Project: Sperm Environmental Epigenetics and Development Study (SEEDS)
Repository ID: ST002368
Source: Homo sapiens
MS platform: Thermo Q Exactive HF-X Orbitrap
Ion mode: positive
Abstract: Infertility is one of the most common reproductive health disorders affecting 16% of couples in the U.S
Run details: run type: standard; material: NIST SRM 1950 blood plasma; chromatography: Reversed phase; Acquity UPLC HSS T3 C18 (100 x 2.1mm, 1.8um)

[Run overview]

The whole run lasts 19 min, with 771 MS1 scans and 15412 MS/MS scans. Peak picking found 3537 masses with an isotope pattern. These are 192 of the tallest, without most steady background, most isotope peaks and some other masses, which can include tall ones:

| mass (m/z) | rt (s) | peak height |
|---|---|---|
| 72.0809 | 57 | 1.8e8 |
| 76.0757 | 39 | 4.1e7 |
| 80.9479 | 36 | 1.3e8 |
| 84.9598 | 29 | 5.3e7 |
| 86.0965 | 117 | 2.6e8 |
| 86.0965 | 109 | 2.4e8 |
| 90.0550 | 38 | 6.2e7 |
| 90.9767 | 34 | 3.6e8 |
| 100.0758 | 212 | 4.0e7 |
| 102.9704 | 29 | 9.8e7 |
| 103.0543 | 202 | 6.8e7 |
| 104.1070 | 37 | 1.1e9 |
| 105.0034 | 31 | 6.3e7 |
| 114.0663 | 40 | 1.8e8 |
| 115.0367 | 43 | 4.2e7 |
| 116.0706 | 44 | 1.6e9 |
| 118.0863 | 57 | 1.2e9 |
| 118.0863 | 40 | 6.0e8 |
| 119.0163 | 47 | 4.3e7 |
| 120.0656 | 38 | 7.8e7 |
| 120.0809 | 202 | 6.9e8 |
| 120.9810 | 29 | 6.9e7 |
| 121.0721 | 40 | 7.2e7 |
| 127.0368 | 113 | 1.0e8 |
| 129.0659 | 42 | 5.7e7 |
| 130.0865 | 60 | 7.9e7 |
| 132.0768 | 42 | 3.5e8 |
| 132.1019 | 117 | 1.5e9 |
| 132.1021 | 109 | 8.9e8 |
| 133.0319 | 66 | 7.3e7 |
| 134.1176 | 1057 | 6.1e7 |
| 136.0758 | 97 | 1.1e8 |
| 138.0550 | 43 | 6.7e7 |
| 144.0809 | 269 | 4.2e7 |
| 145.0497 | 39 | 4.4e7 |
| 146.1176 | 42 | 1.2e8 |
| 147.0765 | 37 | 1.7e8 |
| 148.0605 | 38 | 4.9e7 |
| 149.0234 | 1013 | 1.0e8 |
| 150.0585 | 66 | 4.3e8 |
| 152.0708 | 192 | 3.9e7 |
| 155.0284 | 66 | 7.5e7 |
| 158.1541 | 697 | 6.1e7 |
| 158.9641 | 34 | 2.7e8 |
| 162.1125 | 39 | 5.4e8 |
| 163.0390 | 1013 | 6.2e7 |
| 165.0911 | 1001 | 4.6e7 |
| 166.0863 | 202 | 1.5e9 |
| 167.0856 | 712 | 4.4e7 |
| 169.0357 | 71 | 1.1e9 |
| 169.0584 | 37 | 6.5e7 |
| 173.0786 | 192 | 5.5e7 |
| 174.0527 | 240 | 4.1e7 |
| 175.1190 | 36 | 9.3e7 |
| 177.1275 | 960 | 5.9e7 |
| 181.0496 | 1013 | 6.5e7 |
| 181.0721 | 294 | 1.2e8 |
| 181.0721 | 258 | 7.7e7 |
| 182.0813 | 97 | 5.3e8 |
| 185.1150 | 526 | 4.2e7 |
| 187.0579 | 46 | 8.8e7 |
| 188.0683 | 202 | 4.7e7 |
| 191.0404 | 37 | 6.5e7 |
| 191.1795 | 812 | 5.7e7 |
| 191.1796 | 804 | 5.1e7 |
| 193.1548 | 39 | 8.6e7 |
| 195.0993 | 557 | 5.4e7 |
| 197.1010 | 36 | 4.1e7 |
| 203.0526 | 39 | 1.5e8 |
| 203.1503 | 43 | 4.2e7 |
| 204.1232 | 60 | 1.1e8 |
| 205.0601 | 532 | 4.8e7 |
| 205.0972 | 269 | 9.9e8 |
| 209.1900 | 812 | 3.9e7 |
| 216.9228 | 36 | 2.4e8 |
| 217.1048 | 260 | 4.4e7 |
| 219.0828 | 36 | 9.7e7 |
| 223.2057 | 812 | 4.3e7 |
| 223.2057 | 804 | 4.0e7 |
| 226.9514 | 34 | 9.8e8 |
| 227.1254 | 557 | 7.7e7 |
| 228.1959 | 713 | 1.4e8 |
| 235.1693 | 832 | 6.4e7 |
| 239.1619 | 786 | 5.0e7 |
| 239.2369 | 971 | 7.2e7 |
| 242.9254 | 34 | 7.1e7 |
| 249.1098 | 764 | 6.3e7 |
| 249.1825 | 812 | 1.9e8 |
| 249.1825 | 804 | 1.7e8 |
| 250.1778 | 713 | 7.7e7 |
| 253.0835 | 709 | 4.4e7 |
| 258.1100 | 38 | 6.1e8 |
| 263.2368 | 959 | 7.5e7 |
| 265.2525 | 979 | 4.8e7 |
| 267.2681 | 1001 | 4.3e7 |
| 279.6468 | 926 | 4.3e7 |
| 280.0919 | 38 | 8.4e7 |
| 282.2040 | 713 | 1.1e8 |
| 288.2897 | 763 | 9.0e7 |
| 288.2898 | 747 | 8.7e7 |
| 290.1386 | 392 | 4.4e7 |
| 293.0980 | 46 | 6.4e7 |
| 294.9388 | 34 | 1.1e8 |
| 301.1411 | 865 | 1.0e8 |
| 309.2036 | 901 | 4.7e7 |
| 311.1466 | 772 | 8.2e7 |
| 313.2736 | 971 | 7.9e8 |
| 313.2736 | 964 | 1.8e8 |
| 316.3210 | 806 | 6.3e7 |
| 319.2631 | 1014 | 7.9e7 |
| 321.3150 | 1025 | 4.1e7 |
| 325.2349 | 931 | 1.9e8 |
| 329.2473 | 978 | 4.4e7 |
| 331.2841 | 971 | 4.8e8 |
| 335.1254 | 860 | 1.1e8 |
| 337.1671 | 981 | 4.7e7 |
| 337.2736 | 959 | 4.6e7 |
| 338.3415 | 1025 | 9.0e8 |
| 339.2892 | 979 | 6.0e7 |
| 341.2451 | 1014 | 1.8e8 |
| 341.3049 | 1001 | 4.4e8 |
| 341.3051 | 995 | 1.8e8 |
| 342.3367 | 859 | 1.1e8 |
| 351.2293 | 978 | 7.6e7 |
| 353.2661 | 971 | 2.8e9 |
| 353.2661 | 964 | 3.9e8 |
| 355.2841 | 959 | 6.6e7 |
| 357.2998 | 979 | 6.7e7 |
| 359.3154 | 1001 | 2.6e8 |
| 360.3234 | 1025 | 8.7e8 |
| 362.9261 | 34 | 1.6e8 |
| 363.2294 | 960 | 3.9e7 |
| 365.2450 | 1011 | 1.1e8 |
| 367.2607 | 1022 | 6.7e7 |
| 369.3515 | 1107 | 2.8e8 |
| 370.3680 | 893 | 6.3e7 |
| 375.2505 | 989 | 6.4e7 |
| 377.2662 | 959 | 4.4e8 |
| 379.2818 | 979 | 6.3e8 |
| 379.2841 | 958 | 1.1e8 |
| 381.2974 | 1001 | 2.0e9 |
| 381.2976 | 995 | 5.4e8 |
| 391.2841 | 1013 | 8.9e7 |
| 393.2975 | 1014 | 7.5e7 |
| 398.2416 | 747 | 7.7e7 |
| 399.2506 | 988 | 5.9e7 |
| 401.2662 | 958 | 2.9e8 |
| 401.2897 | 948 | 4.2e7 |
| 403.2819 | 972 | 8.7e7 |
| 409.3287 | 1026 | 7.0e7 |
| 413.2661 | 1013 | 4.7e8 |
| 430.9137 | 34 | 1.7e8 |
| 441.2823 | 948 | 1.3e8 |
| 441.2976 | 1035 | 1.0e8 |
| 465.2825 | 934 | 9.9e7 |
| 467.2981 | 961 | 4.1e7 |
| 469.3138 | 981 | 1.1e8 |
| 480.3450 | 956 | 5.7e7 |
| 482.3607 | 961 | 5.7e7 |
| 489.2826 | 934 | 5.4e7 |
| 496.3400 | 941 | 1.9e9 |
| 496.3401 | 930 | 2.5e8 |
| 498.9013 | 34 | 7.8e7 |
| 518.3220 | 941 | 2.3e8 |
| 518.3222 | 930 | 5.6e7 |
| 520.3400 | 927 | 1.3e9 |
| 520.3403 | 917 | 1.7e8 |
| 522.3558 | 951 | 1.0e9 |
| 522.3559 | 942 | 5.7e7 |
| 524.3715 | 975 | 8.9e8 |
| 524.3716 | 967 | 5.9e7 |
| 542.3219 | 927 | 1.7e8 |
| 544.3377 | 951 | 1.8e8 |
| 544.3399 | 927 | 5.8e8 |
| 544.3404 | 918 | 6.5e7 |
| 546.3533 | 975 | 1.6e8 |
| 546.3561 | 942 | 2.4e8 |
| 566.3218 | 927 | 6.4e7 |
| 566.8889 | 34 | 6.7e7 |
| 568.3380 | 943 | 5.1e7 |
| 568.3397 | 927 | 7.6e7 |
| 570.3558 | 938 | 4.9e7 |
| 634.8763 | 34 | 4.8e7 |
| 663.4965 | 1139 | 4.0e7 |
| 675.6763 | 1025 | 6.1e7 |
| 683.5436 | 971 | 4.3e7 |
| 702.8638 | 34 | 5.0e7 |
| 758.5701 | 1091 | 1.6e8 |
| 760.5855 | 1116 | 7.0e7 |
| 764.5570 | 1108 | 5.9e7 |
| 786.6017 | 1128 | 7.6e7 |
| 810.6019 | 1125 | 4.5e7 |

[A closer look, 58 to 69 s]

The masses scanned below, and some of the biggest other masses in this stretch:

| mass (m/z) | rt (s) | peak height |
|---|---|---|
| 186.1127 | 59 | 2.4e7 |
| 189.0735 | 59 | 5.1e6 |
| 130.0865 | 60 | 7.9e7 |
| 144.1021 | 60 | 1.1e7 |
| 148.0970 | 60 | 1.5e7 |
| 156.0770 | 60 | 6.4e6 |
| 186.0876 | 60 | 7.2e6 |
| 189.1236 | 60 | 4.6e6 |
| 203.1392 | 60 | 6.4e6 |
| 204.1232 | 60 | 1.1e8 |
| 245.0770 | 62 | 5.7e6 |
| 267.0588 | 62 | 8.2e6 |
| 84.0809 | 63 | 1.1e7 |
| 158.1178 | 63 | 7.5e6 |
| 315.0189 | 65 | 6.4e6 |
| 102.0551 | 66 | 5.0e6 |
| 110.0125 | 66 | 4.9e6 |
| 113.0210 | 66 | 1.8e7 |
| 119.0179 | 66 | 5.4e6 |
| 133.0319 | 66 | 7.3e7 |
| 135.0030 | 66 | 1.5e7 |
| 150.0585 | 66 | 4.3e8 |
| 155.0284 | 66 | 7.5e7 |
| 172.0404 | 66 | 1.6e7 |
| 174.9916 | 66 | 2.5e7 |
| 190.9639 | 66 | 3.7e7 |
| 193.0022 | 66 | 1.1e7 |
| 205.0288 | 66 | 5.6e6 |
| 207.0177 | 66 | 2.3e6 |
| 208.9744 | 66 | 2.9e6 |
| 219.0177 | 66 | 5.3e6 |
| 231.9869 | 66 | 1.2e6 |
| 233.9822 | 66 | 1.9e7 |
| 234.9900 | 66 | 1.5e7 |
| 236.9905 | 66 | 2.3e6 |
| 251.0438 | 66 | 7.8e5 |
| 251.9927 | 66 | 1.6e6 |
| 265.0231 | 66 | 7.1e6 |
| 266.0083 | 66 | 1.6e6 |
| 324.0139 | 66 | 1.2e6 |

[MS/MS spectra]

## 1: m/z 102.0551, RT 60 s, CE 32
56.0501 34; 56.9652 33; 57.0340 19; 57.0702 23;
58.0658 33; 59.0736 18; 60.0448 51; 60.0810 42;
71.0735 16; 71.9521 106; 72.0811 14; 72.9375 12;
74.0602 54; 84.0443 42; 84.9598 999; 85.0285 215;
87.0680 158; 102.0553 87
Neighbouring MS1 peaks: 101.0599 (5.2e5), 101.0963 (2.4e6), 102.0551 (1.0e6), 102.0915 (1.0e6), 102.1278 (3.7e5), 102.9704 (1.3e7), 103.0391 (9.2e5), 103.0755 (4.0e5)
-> Composition C4H8NO2+; not identified further. Some main peaks are unassigned, so the spectrum may be mixed. The spectrum may be mixed.

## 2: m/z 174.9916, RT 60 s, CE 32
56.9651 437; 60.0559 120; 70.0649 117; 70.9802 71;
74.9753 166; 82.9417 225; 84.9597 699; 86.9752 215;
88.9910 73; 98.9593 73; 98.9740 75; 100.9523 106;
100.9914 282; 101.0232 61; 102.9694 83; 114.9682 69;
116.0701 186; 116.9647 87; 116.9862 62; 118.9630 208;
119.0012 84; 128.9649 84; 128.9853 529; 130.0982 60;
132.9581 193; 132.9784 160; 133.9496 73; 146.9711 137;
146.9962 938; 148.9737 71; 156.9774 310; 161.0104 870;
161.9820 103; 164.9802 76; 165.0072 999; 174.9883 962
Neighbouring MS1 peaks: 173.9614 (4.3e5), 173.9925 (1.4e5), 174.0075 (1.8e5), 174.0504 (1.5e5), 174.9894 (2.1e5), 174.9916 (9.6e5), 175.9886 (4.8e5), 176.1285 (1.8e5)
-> Likely calcium adduct ion: CaC4H7O5+. This scan alone may not settle the call.

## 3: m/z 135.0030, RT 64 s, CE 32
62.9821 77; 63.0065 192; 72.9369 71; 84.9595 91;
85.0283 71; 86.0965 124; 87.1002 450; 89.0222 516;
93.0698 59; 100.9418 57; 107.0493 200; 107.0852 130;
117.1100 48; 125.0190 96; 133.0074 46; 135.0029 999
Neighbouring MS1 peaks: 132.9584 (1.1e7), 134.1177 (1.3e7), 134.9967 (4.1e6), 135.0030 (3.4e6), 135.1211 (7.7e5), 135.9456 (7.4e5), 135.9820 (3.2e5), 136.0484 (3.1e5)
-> Unassigned. The spectrum may be mixed.

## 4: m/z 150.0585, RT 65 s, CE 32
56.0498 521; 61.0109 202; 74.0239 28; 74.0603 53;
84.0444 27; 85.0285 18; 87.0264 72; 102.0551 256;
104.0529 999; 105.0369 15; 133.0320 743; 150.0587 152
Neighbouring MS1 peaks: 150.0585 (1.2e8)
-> [M+H]+, C5H11NO2S, CSCCC(N)C(=O)O, Methionine [level 2]

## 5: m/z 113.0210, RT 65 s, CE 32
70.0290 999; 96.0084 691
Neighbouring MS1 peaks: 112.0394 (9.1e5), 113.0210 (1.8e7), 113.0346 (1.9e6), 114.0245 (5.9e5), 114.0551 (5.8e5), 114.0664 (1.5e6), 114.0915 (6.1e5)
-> Best ion formula, uncertain: C3H6NaO3+.

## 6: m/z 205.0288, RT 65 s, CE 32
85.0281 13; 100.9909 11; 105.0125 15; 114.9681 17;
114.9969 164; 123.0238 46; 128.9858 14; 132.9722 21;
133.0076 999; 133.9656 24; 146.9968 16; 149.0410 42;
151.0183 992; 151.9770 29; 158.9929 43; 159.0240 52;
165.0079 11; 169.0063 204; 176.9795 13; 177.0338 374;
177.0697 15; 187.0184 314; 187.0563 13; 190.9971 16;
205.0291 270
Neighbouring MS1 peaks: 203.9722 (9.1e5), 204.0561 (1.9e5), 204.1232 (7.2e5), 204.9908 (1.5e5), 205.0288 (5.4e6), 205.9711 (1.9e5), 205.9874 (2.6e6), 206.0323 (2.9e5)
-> Precursor loses H2O to 187.0184, CO to 177.0338.

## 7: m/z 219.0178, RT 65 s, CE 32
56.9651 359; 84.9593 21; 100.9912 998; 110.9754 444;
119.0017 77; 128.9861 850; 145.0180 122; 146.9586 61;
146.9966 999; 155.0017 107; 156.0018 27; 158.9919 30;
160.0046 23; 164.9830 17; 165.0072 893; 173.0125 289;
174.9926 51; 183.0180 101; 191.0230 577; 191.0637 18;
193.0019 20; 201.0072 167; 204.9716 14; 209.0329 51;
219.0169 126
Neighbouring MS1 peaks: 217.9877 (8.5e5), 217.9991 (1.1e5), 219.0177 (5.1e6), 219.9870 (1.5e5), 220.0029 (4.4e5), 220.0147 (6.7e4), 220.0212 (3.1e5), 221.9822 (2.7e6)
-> Likely calcium adduct ion: CaC6H11O6+.

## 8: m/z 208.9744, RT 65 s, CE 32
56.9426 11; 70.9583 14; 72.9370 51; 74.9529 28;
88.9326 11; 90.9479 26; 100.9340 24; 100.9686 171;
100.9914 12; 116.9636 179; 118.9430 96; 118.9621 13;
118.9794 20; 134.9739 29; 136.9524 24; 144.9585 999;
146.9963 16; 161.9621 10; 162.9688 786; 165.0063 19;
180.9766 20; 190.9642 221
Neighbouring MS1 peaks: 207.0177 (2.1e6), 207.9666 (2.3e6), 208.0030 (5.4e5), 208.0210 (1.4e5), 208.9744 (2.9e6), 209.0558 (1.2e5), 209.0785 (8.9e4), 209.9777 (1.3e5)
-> Precursor loses H2O to 190.9642, CH2O2 to 162.9688, CH2O2 + H2O to 144.9585.

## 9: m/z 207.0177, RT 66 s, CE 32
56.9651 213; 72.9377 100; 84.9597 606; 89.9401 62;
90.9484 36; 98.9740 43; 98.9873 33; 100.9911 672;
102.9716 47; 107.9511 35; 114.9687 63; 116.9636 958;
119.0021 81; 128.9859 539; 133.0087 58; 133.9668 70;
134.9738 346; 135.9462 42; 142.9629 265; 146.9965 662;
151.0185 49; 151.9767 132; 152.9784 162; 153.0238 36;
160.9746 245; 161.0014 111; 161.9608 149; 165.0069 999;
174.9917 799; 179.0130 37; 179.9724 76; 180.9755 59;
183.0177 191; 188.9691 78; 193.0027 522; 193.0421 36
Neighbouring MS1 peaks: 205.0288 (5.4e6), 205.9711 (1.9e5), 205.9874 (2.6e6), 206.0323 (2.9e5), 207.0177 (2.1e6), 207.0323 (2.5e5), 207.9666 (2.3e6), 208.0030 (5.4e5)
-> Reads as metal adduct ion.

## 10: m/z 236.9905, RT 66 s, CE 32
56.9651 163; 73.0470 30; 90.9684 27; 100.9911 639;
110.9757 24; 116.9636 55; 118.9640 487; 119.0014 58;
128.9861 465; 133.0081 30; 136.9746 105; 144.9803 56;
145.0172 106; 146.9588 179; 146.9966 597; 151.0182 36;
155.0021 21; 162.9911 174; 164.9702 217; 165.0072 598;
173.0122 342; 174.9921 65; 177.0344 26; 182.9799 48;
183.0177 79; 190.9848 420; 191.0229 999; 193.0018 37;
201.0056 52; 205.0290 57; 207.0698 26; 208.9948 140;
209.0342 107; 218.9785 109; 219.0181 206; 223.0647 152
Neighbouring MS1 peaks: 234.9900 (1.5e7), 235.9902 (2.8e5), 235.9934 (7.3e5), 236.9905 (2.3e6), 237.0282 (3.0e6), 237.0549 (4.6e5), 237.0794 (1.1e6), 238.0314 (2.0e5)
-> Reads as inorganic or metal-containing ion. This scan alone may not settle the call. The spectrum may be mixed.

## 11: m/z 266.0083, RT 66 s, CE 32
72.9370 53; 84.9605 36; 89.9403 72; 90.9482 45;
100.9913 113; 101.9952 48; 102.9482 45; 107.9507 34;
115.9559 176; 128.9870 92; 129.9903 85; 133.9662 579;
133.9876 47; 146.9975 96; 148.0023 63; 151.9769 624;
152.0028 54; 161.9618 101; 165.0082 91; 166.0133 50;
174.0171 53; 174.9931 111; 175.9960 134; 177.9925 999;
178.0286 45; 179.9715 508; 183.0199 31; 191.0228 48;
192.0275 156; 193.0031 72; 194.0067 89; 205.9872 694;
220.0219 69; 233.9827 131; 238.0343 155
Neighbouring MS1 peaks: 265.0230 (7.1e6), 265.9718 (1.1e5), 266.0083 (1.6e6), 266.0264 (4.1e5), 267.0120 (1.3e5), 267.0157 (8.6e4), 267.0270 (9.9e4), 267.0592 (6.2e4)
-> Precursor loses CH4O to 233.9827, C2H4O2 to 205.9872, C5H8O4 to 133.9662.

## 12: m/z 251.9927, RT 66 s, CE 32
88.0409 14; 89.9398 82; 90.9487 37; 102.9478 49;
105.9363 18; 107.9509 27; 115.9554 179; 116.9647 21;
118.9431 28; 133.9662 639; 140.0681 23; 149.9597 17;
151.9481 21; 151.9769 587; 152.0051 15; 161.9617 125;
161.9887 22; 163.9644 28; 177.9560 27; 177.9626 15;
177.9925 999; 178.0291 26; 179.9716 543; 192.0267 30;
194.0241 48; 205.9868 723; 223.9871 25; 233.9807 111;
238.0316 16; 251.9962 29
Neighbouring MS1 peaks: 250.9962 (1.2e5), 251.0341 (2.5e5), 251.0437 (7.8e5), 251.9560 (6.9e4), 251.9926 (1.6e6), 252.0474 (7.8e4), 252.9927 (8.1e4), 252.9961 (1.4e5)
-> Reads as inorganic or metal-containing ion.

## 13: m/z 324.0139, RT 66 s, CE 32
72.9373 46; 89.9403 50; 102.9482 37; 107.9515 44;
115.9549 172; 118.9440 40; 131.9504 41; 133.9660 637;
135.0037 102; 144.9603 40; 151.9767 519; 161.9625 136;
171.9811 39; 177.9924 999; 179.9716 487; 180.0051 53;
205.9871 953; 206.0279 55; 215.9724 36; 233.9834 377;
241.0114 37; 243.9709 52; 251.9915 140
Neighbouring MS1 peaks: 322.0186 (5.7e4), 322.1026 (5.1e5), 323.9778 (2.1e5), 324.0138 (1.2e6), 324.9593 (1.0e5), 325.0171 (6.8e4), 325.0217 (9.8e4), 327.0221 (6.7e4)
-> Reads as inorganic or metal-containing ion.

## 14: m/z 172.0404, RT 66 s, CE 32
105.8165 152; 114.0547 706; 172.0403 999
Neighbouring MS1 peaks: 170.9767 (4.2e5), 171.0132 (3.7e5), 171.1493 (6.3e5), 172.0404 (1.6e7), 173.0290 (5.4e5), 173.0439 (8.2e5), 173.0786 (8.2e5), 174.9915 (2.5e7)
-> Appears at about the same time as scan 4, and together they fit one molecule, C5H11NO2S, as [M+H]+ there and [M+Na]+ here. So this ion is probably C5H11NNaO2S+.

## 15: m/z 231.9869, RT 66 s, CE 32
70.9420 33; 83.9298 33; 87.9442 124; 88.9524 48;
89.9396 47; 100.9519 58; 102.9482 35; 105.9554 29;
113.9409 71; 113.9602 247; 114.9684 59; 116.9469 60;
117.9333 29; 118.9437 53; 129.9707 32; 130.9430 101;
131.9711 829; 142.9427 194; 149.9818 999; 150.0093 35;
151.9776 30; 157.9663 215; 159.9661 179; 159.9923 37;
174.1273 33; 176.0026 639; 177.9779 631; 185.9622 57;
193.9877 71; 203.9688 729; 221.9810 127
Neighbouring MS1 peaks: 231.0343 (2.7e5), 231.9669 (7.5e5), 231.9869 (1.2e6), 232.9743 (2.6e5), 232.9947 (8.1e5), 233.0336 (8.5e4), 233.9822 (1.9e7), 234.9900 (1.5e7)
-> Reads as inorganic or metal-containing ion.

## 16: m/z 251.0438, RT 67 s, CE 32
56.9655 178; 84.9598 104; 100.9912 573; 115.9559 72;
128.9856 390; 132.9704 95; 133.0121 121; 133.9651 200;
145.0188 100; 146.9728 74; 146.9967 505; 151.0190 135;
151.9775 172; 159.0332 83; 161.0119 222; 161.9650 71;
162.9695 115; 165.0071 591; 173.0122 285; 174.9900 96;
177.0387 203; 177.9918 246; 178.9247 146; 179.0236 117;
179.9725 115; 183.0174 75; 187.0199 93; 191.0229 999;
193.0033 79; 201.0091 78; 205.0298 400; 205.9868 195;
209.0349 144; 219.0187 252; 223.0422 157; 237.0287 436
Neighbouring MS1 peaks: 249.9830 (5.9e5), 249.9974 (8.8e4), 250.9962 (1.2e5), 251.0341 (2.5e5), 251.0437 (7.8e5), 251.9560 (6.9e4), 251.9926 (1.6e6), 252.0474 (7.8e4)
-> Likely calcium adduct ion: CaC8H14NO4Na+.

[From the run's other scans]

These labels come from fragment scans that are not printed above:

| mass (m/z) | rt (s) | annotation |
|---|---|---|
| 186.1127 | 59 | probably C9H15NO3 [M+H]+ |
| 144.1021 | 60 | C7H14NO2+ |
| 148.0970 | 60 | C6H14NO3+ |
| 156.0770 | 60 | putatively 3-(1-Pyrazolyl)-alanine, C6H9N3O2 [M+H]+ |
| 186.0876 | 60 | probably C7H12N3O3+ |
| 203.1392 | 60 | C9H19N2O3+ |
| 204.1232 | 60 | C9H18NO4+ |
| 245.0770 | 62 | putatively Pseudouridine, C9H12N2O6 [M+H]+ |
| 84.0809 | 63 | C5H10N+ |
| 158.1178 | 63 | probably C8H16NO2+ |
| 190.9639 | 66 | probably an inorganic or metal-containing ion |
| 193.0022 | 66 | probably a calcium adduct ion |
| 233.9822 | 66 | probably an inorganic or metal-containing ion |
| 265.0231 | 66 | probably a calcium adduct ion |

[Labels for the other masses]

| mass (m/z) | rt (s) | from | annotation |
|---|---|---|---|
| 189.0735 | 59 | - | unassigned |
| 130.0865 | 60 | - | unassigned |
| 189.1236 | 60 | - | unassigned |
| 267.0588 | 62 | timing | probably [M+Na]+ of the molecule that gives 245.0770 (putatively Pseudouridine) |
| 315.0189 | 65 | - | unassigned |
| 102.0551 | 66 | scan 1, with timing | C4H8NO2+, probably an in-source fragment of the molecule that gives 150.0585 (putatively Methionine) |
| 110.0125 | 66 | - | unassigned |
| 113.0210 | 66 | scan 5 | tentatively C3H6NaO3+ |
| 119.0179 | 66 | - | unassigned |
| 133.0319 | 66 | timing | probably [M+H-NH3]+ of the molecule that gives 150.0585 (putatively Methionine) |
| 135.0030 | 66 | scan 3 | unassigned |
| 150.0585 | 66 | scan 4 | putatively Methionine, C5H11NO2S [M+H]+ |
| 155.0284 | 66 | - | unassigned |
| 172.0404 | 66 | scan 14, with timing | probably [M+Na]+ of the molecule that gives 150.0585 (putatively Methionine) |
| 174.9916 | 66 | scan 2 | probably a calcium adduct ion |
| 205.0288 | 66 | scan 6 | unassigned |
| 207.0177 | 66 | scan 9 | probably a metal adduct ion |
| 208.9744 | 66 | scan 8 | unassigned |
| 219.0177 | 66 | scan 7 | probably a calcium adduct ion |
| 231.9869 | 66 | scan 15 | probably an inorganic or metal-containing ion |
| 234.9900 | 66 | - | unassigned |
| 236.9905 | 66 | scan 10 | probably an inorganic or metal-containing ion |
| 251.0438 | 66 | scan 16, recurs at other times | probably a calcium adduct ion (perhaps background, or a peak's tail) |
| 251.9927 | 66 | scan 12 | probably an inorganic or metal-containing ion |
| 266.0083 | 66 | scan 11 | unassigned |
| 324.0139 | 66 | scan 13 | probably an inorganic or metal-containing ion |

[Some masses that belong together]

- At 62 s, 2 masses probably come from one molecule, putatively Pseudouridine (C9H12N2O6): 245.0770 [M+H]+ and 267.0588 [M+Na]+.
- At 66 s, 4 masses probably come from one molecule, putatively Methionine (C5H11NO2S): 150.0585 [M+H]+, 172.0404 [M+Na]+, 133.0319 [M+H-NH3]+ and 102.0551 fragment.